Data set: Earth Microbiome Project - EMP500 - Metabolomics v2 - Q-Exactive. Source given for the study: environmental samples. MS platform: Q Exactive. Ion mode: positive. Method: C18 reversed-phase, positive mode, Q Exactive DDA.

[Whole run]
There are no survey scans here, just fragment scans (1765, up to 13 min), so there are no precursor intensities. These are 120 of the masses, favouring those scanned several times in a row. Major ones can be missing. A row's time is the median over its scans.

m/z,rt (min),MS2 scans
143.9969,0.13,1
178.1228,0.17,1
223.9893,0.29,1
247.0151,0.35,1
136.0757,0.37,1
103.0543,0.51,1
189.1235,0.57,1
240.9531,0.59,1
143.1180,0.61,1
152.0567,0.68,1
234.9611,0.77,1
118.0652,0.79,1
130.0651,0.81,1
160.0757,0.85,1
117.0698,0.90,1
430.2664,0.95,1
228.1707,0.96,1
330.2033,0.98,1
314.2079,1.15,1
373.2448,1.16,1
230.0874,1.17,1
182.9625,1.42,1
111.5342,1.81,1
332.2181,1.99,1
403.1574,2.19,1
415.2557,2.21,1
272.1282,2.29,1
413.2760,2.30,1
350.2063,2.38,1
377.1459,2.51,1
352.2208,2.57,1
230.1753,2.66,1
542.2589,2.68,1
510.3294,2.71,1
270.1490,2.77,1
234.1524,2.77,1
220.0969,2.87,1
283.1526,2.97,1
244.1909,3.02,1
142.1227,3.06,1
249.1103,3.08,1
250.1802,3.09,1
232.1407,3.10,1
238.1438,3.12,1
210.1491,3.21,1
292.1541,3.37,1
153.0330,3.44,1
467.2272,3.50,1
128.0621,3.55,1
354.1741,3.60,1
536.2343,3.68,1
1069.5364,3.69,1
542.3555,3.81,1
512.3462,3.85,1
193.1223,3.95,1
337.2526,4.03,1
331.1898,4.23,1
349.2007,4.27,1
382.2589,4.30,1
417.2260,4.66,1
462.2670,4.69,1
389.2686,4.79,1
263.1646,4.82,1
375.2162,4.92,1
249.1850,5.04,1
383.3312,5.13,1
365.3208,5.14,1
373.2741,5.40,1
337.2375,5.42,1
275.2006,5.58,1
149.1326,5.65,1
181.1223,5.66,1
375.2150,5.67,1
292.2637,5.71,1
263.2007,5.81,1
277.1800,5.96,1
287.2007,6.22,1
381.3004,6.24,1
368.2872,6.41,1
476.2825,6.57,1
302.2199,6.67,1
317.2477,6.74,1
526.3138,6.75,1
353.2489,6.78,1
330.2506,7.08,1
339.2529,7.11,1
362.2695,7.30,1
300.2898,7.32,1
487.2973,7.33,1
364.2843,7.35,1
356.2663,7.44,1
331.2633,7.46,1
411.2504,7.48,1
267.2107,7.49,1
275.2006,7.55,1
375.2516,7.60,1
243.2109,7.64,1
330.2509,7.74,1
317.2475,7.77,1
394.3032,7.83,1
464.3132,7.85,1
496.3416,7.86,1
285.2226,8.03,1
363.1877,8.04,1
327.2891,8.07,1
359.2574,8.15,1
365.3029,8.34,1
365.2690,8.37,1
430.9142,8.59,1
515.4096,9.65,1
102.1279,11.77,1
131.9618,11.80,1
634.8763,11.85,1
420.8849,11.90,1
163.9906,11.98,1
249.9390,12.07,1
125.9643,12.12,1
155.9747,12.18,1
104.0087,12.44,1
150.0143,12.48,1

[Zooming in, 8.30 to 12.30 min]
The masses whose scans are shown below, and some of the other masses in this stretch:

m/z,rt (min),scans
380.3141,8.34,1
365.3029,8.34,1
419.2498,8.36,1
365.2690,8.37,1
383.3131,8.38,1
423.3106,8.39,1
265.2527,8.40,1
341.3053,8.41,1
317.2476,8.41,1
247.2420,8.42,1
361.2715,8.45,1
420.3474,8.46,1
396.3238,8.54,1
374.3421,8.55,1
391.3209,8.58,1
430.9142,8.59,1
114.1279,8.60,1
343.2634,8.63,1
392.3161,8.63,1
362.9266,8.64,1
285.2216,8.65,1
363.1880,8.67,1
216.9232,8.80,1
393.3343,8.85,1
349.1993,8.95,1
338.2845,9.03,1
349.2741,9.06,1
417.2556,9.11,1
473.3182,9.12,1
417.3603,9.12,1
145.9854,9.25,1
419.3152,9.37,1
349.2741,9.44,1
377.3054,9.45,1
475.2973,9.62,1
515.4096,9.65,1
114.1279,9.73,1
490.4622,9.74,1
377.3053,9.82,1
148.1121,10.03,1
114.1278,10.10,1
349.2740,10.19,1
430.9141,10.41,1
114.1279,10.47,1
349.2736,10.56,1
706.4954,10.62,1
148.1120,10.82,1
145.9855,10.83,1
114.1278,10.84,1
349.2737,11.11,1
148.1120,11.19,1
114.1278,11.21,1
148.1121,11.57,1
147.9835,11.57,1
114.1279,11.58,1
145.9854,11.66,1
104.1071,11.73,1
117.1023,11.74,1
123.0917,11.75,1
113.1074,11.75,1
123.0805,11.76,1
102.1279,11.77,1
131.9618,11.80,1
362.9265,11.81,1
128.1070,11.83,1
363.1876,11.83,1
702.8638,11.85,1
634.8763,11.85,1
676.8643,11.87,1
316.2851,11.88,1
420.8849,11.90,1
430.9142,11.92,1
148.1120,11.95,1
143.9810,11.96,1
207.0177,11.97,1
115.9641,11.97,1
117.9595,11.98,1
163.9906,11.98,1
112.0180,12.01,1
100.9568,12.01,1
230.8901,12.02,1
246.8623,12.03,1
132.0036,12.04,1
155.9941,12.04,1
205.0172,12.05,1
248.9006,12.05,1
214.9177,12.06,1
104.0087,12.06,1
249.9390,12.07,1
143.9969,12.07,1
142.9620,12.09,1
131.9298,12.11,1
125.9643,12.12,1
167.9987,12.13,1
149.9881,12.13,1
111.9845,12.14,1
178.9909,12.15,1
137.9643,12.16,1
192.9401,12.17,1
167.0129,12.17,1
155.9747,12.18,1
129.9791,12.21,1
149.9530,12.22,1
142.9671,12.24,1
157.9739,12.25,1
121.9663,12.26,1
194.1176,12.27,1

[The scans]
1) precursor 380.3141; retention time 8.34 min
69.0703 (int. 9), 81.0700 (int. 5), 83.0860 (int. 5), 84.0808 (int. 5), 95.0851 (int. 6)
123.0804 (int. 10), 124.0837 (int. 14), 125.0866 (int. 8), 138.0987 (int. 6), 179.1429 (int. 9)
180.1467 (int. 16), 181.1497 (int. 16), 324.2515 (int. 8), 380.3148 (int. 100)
Precursor loses C4H8 to 324.2515. Fragments with one fitting formula: 123.0804 C8H11O+, 95.0851 C7H11+, 84.0808 C5H10N+, 83.0860 C6H11+, 81.0700 C6H9+, 69.0703 C5H9+. Possible markers: 84.0808 (lysine or pipecolate immonium). No confident formula. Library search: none.

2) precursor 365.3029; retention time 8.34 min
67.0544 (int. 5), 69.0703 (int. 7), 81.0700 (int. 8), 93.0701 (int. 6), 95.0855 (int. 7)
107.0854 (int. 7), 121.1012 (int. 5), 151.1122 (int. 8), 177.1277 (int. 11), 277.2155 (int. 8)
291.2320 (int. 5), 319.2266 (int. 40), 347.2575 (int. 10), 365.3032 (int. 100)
Ion formula C21H42NaO3+; adduct and structure open. Another ion of the same compound would help confirm this.

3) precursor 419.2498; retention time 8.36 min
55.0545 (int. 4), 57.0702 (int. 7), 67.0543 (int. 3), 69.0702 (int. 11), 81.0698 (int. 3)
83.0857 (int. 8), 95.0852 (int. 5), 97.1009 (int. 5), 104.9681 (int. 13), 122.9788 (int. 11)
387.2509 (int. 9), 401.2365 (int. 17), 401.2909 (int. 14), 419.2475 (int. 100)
Fragments with one fitting formula: 97.1009 C7H13+, 95.0852 C7H11+, 83.0857 C6H11+, 81.0698 C6H9+, 69.0702 C5H9+, 67.0543 C5H7+, 57.0702 C4H9+, 55.0545 C4H7+. No confident formula. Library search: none.

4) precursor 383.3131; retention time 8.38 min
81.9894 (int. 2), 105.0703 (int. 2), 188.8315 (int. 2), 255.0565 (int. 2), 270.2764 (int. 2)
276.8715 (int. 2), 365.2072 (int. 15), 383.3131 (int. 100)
Ion formula C21H44NaO4+; adduct and structure open. Another ion of the same compound would help confirm this.

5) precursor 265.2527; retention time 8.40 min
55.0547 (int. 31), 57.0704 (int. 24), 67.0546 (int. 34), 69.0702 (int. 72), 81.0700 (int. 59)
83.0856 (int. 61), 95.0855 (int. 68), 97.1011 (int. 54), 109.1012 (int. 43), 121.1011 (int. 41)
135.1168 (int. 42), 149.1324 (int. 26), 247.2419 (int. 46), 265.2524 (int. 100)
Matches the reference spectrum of FA 18:1: C18H34O2, ion [M+H-H2O]+. Class: fatty acid.
Fragment ions:
  55.0547: C4H7+
  57.0704: C4H9+
  67.0546: C5H7+ loss of C13H26O
  69.0702: C5H9+ loss of C13H24O
  81.0700: C6H9+ loss of C12H24O
  83.0856: C6H11+ loss of C12H22O
  95.0855: C7H11+ loss of C11H22O
  97.1011: C7H13+ loss of C11H20O
  109.1012: C8H13+ loss of C10H20O
  121.1011: C9H13+ loss of C9H20O
  135.1168: C10H15+ loss of C8H18O
  149.1324: C11H17+ loss of C7H16O
  247.2419: C18H31+ loss of H2O
  265.2524: precursor

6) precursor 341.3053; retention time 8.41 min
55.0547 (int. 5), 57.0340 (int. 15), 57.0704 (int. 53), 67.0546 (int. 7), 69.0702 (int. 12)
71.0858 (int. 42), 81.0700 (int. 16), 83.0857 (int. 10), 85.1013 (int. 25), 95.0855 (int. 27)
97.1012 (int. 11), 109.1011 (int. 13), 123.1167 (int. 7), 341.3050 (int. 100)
Tentatively the lipid MG 18:0 (C21H42O4, [M+H-H2O]+).
Fragment ions:
  55.0547: C4H7+
  57.0340: C3H5O+
  57.0704: C4H9+
  67.0546: C5H7+
  69.0702: C5H9+
  71.0858: C5H11+
  81.0700: C6H9+
  83.0857: C6H11+
  85.1013: C6H13+
  95.0855: C7H11+
  97.1012: C7H13+
  109.1011: C8H13+
  123.1167: C9H15+
  341.3050: precursor

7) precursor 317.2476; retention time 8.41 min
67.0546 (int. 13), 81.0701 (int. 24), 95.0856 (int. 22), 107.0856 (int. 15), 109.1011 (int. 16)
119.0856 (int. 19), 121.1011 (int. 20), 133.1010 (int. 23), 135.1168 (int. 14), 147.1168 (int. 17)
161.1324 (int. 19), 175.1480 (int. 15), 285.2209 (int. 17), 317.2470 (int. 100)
Tentatively the lipid FA 20:5 methyl ester (C21H32O2, [M+H]+).
Fragment ions:
  67.0546: C5H7+
  81.0701: C6H9+
  95.0856: C7H11+
  107.0856: C8H11+
  109.1011: C8H13+
  119.0856: C9H11+ loss of C12H22O2
  121.1011: C9H13+ loss of C12H20O2
  135.1168: C10H15+ loss of C11H18O2
  147.1168: C11H15+ loss of C10H18O2
  161.1324: C12H17+ loss of C9H16O2
  175.1480: C13H19+ loss of C8H14O2
  285.2209: C20H29O+ loss of CH4O
  317.2470: precursor

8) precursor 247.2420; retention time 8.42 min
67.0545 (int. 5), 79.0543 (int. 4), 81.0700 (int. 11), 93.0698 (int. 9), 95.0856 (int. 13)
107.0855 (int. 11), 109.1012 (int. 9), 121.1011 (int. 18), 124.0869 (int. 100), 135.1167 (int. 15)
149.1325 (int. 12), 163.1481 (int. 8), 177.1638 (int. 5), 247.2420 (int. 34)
Elutes with scan 5, and the two masses fit one molecule, C18H34O2, as [M+H-H2O]+ there and [M+H-2H2O]+ here. That would make the ion C18H31+.

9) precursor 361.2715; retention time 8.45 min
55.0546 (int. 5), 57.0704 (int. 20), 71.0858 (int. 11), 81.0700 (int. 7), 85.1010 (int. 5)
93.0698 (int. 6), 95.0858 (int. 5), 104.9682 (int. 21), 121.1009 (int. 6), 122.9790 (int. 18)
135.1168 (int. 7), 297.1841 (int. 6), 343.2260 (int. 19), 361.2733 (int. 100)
Ion formula C21H38NaO3+; adduct and structure open. Another ion of the same compound would help confirm this.
Fragment ions:
  55.0546: C4H7+
  57.0704: C4H9+
  71.0858: C5H11+
  81.0700: C6H9+
  85.1010: C6H13+
  93.0698: C7H9+
  95.0858: C7H11+
  121.1009: C9H13+
  135.1168: C10H15+
  361.2733: precursor

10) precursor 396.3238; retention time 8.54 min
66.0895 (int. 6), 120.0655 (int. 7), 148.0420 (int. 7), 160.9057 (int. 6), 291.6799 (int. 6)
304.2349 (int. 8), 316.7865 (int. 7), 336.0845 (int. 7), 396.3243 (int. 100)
Ion formula C25H43NNaO+; adduct and structure open. Another ion of the same compound would help confirm this.

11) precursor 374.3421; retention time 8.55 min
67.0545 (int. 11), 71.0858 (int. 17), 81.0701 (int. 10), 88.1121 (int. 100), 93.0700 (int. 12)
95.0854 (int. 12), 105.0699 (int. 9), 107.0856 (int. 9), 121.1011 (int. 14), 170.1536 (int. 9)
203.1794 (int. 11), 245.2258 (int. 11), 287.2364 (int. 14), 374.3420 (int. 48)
Ion C25H44NO+, likely [M+H]+ of C25H43NO; structure open. Likely class: Fatty Acyls.
Candidates for C25H43NO [M+H]+, with the chance of each:
  CCCCC=CCC=CCC=CCC=CCCCCC(=O)NCCCCC (in silico), p=17%
  other, p=83%
Fragment ions:
  67.0545: C5H7+
  71.0858: C5H11+
  81.0701: C6H9+
  88.1121: C5H14N+
  93.0700: C7H9+
  95.0854: C7H11+
  105.0699: C8H9+
  107.0856: C8H11+
  121.1011: C9H13+
  170.1536: C10H20NO+
  203.1794: C15H23+ loss of C10H21NO
  245.2258: C18H29+ loss of C7H15NO
  287.2364: C20H31O+ loss of C5H13N
  374.3420: precursor

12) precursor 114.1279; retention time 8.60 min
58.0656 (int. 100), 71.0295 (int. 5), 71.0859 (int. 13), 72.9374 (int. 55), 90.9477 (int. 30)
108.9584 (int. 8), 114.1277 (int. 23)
Tentative composition C7H16N+.
Candidates for C7H15N [M+H]+, with the chance of each:
  N-ethylpiperidine, CCN1CCCCC1, p=20%
  other, p=80%
Fragment ions:
  58.0656: C3H8N+ loss of C4H8
  71.0859: C5H11+ loss of C2H5N
  114.1277: precursor

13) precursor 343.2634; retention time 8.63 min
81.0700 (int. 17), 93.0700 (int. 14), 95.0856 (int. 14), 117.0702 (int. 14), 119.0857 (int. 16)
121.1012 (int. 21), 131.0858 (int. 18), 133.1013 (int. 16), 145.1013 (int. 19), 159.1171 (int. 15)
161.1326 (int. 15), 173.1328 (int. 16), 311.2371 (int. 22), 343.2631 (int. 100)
Tentatively the lipid FA 22:6 methyl ester (C23H34O2, [M+H]+).
Fragment ions:
  81.0700: C6H9+
  93.0700: C7H9+
  95.0856: C7H11+
  117.0702: C9H9+
  119.0857: C9H11+
  121.1012: C9H13+
  145.1013: C11H13+ loss of C12H22O2
  159.1171: C12H15+ loss of C11H20O2
  161.1326: C12H17+ loss of C11H18O2
  173.1328: C13H17+ loss of C10H18O2
  311.2371: C22H31O+ loss of CH4O
  343.2631: precursor

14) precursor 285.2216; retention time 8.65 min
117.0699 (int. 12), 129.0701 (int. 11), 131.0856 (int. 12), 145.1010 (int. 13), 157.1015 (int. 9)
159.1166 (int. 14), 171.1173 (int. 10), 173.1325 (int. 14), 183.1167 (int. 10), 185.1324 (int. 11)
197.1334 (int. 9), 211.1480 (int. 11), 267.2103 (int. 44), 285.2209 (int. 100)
Tentatively the lipid FA 20:5 (C20H30O2, [M+H-H2O]+).
Fragment ions:
  117.0699: C9H9+ loss of C11H20O
  129.0701: C10H9+ loss of C10H20O
  145.1010: C11H13+ loss of C9H16O
  157.1015: C12H13+ loss of C8H16O
  159.1166: C12H15+ loss of C8H14O
  171.1173: C13H15+ loss of C7H14O
  173.1325: C13H17+ loss of C7H12O
  183.1167: C14H15+ loss of C6H14O
  185.1324: C14H17+ loss of C6H12O
  197.1334: C15H17+ loss of C5H12O
  211.1480: C16H19+ loss of C4H10O
  267.2103: C20H27+ loss of H2O
  285.2209: precursor

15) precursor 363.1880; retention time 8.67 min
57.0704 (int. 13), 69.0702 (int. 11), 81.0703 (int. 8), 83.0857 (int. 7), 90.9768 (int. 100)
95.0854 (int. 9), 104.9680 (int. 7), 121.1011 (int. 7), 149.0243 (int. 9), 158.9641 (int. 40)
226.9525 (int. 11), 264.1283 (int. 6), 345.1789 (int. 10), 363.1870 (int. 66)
Fragments with one fitting formula: 121.1011 C9H13+, 95.0854 C7H11+, 83.0857 C6H11+, 81.0703 C6H9+, 69.0702 C5H9+, 57.0704 C4H9+. No confident formula. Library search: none.

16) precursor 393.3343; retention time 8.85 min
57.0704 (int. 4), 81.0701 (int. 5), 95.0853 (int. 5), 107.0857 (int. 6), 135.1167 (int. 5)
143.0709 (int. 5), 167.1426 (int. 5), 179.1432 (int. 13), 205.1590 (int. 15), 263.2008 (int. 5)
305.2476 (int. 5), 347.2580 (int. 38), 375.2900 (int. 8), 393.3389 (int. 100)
Fragments with one fitting formula: 167.1426 C11H19O+, 135.1167 C10H15+, 107.0857 C8H11+, 95.0853 C7H11+, 81.0701 C6H9+, 57.0704 C4H9+. No confident formula. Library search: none.

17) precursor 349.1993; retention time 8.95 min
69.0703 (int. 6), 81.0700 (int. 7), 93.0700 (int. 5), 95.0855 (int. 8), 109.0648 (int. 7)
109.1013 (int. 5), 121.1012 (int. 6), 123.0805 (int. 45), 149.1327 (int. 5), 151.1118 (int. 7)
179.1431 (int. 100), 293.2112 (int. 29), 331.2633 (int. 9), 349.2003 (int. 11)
Ion C18H30NaO5+, likely [M+Na]+ of C18H30O5; structure open.
Fragment ions:
  69.0703: C5H9+
  81.0700: C6H9+
  93.0700: C7H9+
  95.0855: C7H11+
  109.0648: C7H9O+
  109.1013: C8H13+
  121.1012: C9H13+
  123.0805: C8H11O+
  149.1327: C11H17+
  151.1118: C10H15O+ loss of C8H15NaO4
  179.1431: C12H19O+ loss of C6H11NaO4
  349.2003: precursor

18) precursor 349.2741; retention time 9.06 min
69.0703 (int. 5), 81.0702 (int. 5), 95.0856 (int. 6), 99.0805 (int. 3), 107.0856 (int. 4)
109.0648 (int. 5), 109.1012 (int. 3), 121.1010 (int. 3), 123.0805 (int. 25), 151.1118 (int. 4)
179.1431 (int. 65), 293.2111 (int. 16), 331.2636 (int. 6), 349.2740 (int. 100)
Ion C22H37O3+, likely [M+H]+ of C22H36O3; structure open.
Candidates for C22H36O3 [M+H]+, with the chance of each:
  12,15-Epoxy-13,14-dimethyleicosa-10,12,14-trienoic acid, CCCCCc1oc(C=CCCCCCCCCC(=O)O)c(C)c1C, p=38%
  other, p=62%
Fragment ions:
  69.0703: C5H9+
  81.0702: C6H9+
  95.0856: C7H11+
  99.0805: C6H11O+
  107.0856: C8H11+
  109.0648: C7H9O+
  109.1012: C8H13+
  121.1010: C9H13+
  123.0805: C8H11O+
  151.1118: C10H15O+ loss of C12H22O2
  179.1431: C12H19O+ loss of C10H18O2
  293.2111: C18H29O3+ loss of C4H8
  331.2636: C22H35O2+ loss of H2O
  349.2740: precursor

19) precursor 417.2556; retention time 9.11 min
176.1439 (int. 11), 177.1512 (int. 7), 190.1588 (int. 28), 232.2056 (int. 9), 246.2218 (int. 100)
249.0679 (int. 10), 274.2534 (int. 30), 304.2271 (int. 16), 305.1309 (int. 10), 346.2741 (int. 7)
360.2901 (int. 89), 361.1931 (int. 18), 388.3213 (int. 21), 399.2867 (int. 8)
Precursor loses C4H8 to 361.1931. No confident formula. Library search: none.

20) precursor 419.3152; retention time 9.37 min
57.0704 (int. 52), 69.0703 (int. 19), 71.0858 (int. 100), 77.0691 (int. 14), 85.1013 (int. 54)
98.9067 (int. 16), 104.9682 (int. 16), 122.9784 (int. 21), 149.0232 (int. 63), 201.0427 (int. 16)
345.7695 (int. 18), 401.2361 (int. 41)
Ion C26H43O4+, likely [M+H]+ of C26H42O4; structure open. Likely class: Benzene and substituted derivatives.
Fragment ions:
  57.0704: C4H9+
  69.0703: C5H9+
  71.0858: C5H11+
  85.1013: C6H13+
  149.0232: C8H5O3+

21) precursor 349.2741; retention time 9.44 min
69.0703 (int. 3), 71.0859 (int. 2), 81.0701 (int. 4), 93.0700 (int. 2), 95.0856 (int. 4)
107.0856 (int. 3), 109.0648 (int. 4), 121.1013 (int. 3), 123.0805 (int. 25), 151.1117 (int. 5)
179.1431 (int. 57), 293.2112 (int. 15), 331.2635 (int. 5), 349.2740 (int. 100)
Ion C22H37O3+, likely [M+H]+ of C22H36O3; structure open.
Candidates for C22H36O3 [M+H]+, with the chance of each:
  12,15-Epoxy-13,14-dimethyleicosa-10,12,14-trienoic acid, CCCCCc1oc(C=CCCCCCCCCC(=O)O)c(C)c1C, p=38%
  other, p=62%
Fragment ions:
  69.0703: C5H9+
  71.0859: C5H11+
  81.0701: C6H9+
  93.0700: C7H9+
  95.0856: C7H11+
  107.0856: C8H11+
  109.0648: C7H9O+
  121.1013: C9H13+
  123.0805: C8H11O+
  151.1117: C10H15O+ loss of C12H22O2
  179.1431: C12H19O+ loss of C10H18O2
  293.2112: C18H29O3+ loss of C4H8
  331.2635: C22H35O2+ loss of H2O
  349.2740: precursor

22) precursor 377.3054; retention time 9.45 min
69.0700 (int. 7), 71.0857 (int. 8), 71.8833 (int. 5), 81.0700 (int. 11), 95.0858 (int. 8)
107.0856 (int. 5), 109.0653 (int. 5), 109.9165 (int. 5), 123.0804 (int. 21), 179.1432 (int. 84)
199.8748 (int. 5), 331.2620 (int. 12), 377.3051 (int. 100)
Ion formula C24H41O3+; adduct and structure open. Likely class: Fatty Acyls.
Fragment ions:
  69.0700: C5H9+
  71.0857: C5H11+
  81.0700: C6H9+
  95.0858: C7H11+
  107.0856: C8H11+
  109.0653: C7H9O+
  123.0804: C8H11O+
  179.1432: C12H19O+ loss of C12H22O2
  331.2620: C22H35O2+ loss of C2H6O
  377.3051: precursor

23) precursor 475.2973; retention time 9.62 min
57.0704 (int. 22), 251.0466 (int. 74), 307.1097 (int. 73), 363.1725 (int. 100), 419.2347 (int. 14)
Tentatively bis(2,4-ditert-butylphenyl) hydrogen phosphate, CC(C)(C)c1ccc(OP(=O)(O)Oc2ccc(C(C)(C)C)cc2C(C)(C)C)c(C(C)(C)C)c1 (C28H43O4P, [M+H]+). Likely class: Organic phosphoric acids and derivatives.
Candidates for C28H43O4P [M+H]+, with the chance of each:
  bis(2,4-ditert-butylphenyl) hydrogen phosphate, CC(C)(C)c1ccc(OP(=O)(O)Oc2ccc(C(C)(C)C)cc2C(C)(C)C)c(C(C)(C)C)c1, p=59%
  other, p=41%
Fragment ions:
  57.0704: C4H9+
  251.0466: C12H12O4P+
  307.1097: C16H20O4P+ loss of C12H24
  363.1725: C20H28O4P+ loss of C8H16
  419.2347: C24H36O4P+ loss of C4H8

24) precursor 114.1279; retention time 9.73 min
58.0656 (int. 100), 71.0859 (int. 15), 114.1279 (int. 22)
Ion formula C7H16N+; adduct and structure open.
Fragment ions:
  58.0656: C3H8N+ loss of C4H8
  71.0859: C5H11+ loss of C2H5N
  114.1279: precursor

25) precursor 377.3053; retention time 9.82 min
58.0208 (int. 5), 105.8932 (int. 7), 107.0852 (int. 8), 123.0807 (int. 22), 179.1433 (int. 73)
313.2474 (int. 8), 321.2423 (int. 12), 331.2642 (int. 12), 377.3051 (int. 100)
Ion formula C24H41O3+; adduct and structure open.
Fragment ions:
  107.0852: C8H11+
  123.0807: C8H11O+
  179.1433: C12H19O+ loss of C12H22O2
  321.2423: C20H33O3+ loss of C4H8
  331.2642: C22H35O2+ loss of C2H6O
  377.3051: precursor

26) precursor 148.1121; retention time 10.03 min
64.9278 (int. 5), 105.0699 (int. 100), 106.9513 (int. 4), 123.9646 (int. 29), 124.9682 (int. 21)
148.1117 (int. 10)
Ion formula C10H14N+; adduct and structure open.
Fragment ions:
  105.0699: C8H9+ loss of C2H5N
  148.1117: precursor

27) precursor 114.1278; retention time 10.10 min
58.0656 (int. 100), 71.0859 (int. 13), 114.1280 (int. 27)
Ion formula C7H16N+; adduct and structure open.
Fragment ions:
  58.0656: C3H8N+ loss of C4H8
  71.0859: C5H11+ loss of C2H5N
  114.1280: precursor

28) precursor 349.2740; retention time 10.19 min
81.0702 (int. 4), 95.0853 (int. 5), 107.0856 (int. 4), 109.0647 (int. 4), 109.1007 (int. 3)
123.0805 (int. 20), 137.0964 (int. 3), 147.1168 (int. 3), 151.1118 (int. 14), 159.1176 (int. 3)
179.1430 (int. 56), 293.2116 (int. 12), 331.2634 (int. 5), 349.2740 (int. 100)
Ion formula C22H37O3+; adduct and structure open.
Fragment ions:
  81.0702: C6H9+
  95.0853: C7H11+
  107.0856: C8H11+
  109.0647: C7H9O+
  109.1007: C8H13+
  123.0805: C8H11O+
  137.0964: C9H13O+
  147.1168: C11H15+
  151.1118: C10H15O+ loss of C12H22O2
  159.1176: C12H15+ loss of C10H22O3
  179.1430: C12H19O+ loss of C10H18O2
  293.2116: C18H29O3+ loss of C4H8
  331.2634: C22H35O2+ loss of H2O
  349.2740: precursor

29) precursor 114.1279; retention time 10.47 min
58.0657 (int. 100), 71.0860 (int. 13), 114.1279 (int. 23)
Ion formula C7H16N+; adduct and structure open.
Fragment ions:
  58.0657: C3H8N+ loss of C4H8
  71.0860: C5H11+ loss of C2H5N
  114.1279: precursor

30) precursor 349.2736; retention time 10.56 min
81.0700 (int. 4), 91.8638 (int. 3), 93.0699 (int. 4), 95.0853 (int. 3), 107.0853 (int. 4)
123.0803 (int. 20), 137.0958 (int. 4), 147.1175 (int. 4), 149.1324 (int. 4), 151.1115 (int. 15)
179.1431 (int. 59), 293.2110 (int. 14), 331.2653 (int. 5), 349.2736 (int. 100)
Ion formula C22H37O3+; adduct and structure open.
Fragment ions:
  81.0700: C6H9+
  93.0699: C7H9+
  95.0853: C7H11+
  107.0853: C8H11+
  123.0803: C8H11O+
  137.0958: C9H13O+
  147.1175: C11H15+
  149.1324: C11H17+
  151.1115: C10H15O+ loss of C12H22O2
  179.1431: C12H19O+ loss of C10H18O2
  293.2110: C18H29O3+ loss of C4H8
  349.2736: precursor

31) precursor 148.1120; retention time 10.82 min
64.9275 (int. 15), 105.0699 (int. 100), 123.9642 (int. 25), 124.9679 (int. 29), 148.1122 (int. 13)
Ion formula C10H14N+; adduct and structure open.
Fragment ions:
  105.0699: C8H9+ loss of C2H5N
  148.1122: precursor

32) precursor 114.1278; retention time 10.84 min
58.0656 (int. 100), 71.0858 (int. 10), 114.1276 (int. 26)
Ion formula C7H16N+; adduct and structure open.
Fragment ions:
  58.0656: C3H8N+ loss of C4H8
  71.0858: C5H11+ loss of C2H5N
  114.1276: precursor

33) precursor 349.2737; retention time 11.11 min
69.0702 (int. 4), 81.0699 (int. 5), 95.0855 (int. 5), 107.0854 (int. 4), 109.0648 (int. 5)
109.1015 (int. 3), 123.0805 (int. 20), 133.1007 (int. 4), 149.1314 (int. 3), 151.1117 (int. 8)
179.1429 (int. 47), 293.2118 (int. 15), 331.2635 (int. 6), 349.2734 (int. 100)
Ion formula C22H37O3+; adduct and structure open.
Fragment ions:
  69.0702: C5H9+
  81.0699: C6H9+
  95.0855: C7H11+
  107.0854: C8H11+
  109.0648: C7H9O+
  109.1015: C8H13+
  123.0805: C8H11O+
  151.1117: C10H15O+ loss of C12H22O2
  179.1429: C12H19O+ loss of C10H18O2
  293.2118: C18H29O3+ loss of C4H8
  331.2635: C22H35O2+ loss of H2O
  349.2734: precursor

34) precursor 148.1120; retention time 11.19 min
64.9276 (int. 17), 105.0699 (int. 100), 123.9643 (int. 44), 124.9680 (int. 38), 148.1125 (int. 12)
Ion formula C10H14N+; adduct and structure open.
Fragment ions:
  105.0699: C8H9+ loss of C2H5N
  148.1125: precursor

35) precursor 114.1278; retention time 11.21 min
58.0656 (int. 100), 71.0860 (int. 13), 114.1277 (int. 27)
Ion formula C7H16N+; adduct and structure open.
Fragment ions:
  58.0656: C3H8N+ loss of C4H8
  71.0860: C5H11+ loss of C2H5N
  114.1277: precursor

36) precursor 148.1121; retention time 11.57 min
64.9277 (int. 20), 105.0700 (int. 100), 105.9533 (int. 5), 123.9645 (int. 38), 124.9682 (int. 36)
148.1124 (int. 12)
Ion formula C10H14N+; adduct and structure open.
Fragment ions:
  105.0700: C8H9+ loss of C2H5N
  148.1124: precursor

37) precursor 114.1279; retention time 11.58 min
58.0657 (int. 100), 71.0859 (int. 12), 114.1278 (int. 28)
Ion formula C7H16N+; adduct and structure open.
Fragment ions:
  58.0657: C3H8N+ loss of C4H8
  71.0859: C5H11+ loss of C2H5N
  114.1278: precursor

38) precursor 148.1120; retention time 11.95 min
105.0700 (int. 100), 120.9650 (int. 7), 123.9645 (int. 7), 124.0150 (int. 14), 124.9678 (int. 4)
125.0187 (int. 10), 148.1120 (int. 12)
Ion formula C10H14N+; adduct and structure open.
Fragment ions:
  105.0700: C8H9+ loss of C2H5N
  148.1120: precursor

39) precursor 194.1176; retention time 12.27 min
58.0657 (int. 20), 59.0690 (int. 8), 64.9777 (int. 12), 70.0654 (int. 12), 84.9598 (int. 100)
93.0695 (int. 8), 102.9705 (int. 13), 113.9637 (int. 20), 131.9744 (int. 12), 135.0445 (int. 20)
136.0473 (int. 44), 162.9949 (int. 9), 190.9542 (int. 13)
Ion C11H16NO2+, likely [M+H]+ of C11H15NO2; structure open. Some main peaks are unassigned, so the spectrum may be mixed.

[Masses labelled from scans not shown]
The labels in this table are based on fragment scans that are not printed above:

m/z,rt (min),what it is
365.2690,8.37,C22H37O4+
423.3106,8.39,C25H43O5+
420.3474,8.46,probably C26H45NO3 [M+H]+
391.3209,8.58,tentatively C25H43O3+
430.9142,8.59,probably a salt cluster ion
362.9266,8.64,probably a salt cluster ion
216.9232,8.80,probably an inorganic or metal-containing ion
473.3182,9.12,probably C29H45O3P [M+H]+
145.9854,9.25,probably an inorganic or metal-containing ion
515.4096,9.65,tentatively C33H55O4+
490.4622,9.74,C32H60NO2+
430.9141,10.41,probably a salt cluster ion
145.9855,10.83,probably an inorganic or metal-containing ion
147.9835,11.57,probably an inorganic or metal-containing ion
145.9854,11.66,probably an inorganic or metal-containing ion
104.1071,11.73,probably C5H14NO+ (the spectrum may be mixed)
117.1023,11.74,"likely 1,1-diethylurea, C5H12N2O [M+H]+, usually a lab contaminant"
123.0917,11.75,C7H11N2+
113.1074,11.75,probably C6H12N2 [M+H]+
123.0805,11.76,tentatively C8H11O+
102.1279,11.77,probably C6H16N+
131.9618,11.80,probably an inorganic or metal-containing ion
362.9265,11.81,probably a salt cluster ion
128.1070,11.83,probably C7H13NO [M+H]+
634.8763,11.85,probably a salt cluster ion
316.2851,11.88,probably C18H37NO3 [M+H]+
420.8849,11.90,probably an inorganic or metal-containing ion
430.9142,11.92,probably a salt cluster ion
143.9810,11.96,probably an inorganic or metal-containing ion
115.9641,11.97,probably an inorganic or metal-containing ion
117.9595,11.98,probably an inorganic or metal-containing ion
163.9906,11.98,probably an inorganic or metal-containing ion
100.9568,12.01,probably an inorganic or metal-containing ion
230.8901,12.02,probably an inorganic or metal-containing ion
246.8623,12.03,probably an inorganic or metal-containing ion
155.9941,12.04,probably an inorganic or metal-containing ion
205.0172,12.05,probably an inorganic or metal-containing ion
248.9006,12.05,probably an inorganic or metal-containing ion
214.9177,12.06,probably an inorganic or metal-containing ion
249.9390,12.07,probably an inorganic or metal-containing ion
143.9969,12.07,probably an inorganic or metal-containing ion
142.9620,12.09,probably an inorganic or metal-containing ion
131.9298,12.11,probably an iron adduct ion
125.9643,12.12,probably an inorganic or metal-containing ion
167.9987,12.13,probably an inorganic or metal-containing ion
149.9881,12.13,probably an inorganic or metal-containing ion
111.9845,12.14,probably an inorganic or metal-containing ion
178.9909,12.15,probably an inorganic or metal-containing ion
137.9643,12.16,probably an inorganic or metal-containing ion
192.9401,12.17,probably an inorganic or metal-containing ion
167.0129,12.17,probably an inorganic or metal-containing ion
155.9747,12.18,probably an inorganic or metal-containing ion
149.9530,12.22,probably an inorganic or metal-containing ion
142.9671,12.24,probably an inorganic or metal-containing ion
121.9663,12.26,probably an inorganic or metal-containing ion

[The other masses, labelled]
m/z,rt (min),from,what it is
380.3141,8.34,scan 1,unassigned
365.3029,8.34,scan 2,probably C21H42NaO3+
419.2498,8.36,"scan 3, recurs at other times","unassigned (perhaps background, or a peak's tail)"
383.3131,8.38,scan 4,probably C21H44NaO4+
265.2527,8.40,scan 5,"putatively FA 18:1, C18H34O2 [M+H-H2O]+"
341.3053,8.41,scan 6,"tentatively MG 18:0, C21H42O4 [M+H-H2O]+"
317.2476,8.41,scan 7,"tentatively FA 20:5 methyl ester, C21H32O2 [M+H]+"
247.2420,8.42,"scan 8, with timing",probably [M+H-2H2O]+ of the molecule that gives 265.2527 (putatively FA 18:1)
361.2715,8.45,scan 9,probably C21H38NaO3+
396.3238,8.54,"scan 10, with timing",probably [M+Na]+ of the molecule that gives 374.3421 (C25H43NO)
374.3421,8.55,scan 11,probably C25H43NO [M+H]+
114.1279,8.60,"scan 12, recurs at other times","tentatively C7H16N+ (perhaps background, or a peak's tail)"
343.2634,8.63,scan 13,"tentatively FA 22:6 methyl ester, C23H34O2 [M+H]+"
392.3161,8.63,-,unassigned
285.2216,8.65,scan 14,"tentatively FA 20:5, C20H30O2 [M+H-H2O]+"
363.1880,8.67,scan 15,unassigned
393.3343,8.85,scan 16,unassigned
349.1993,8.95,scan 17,probably C18H30O5 [M+Na]+
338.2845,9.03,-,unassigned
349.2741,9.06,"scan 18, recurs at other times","probably C22H36O3 [M+H]+ (perhaps background, or a peak's tail)"
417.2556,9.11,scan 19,unassigned
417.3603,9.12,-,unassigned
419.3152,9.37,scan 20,probably C26H42O4 [M+H]+
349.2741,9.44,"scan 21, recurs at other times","probably C22H36O3 [M+H]+ (perhaps background, or a peak's tail)"
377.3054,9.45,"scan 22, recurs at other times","C24H41O3+ (perhaps background, or a peak's tail)"
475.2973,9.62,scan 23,"tentatively bis(2,4-ditert-butylphenyl) hydrogen phosphate, C28H43O4P [M+H]+, usually a lab contaminant"
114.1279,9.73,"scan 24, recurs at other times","C7H16N+ (perhaps background, or a peak's tail)"
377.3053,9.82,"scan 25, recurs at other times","C24H41O3+ (perhaps background, or a peak's tail)"
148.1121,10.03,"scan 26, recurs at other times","C10H14N+ (perhaps background, or a peak's tail)"
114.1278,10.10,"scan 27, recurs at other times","C7H16N+ (perhaps background, or a peak's tail)"
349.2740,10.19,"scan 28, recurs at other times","C22H37O3+ (perhaps background, or a peak's tail)"
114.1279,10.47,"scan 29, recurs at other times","C7H16N+ (perhaps background, or a peak's tail)"
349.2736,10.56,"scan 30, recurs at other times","C22H37O3+ (perhaps background, or a peak's tail)"
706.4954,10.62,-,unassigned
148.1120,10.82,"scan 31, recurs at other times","C10H14N+ (perhaps background, or a peak's tail)"
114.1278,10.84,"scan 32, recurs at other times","C7H16N+ (perhaps background, or a peak's tail)"
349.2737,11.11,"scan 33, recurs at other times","C22H37O3+ (perhaps background, or a peak's tail)"
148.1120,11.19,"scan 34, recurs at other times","C10H14N+ (perhaps background, or a peak's tail)"
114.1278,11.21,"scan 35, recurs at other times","C7H16N+ (perhaps background, or a peak's tail)"
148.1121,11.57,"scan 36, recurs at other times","C10H14N+ (perhaps background, or a peak's tail)"
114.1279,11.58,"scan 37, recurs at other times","C7H16N+ (perhaps background, or a peak's tail)"
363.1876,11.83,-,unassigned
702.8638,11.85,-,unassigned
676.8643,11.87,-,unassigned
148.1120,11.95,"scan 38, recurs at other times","C10H14N+ (perhaps background, or a peak's tail)"
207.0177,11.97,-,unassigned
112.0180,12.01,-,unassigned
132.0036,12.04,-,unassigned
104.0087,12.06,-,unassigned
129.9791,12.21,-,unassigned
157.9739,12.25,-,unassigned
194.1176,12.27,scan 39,probably C11H15NO2 [M+H]+ (the spectrum may be mixed)

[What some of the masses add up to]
- At 8.40 min, 2 masses probably come from one molecule, putatively FA 18:1 (C18H34O2): 265.2527 [M+H-H2O]+ and 247.2420 [M+H-2H2O]+.
- At 8.55 min, 2 masses probably come from one molecule, C25H43NO: 374.3421 [M+H]+ and 396.3238 [M+Na]+.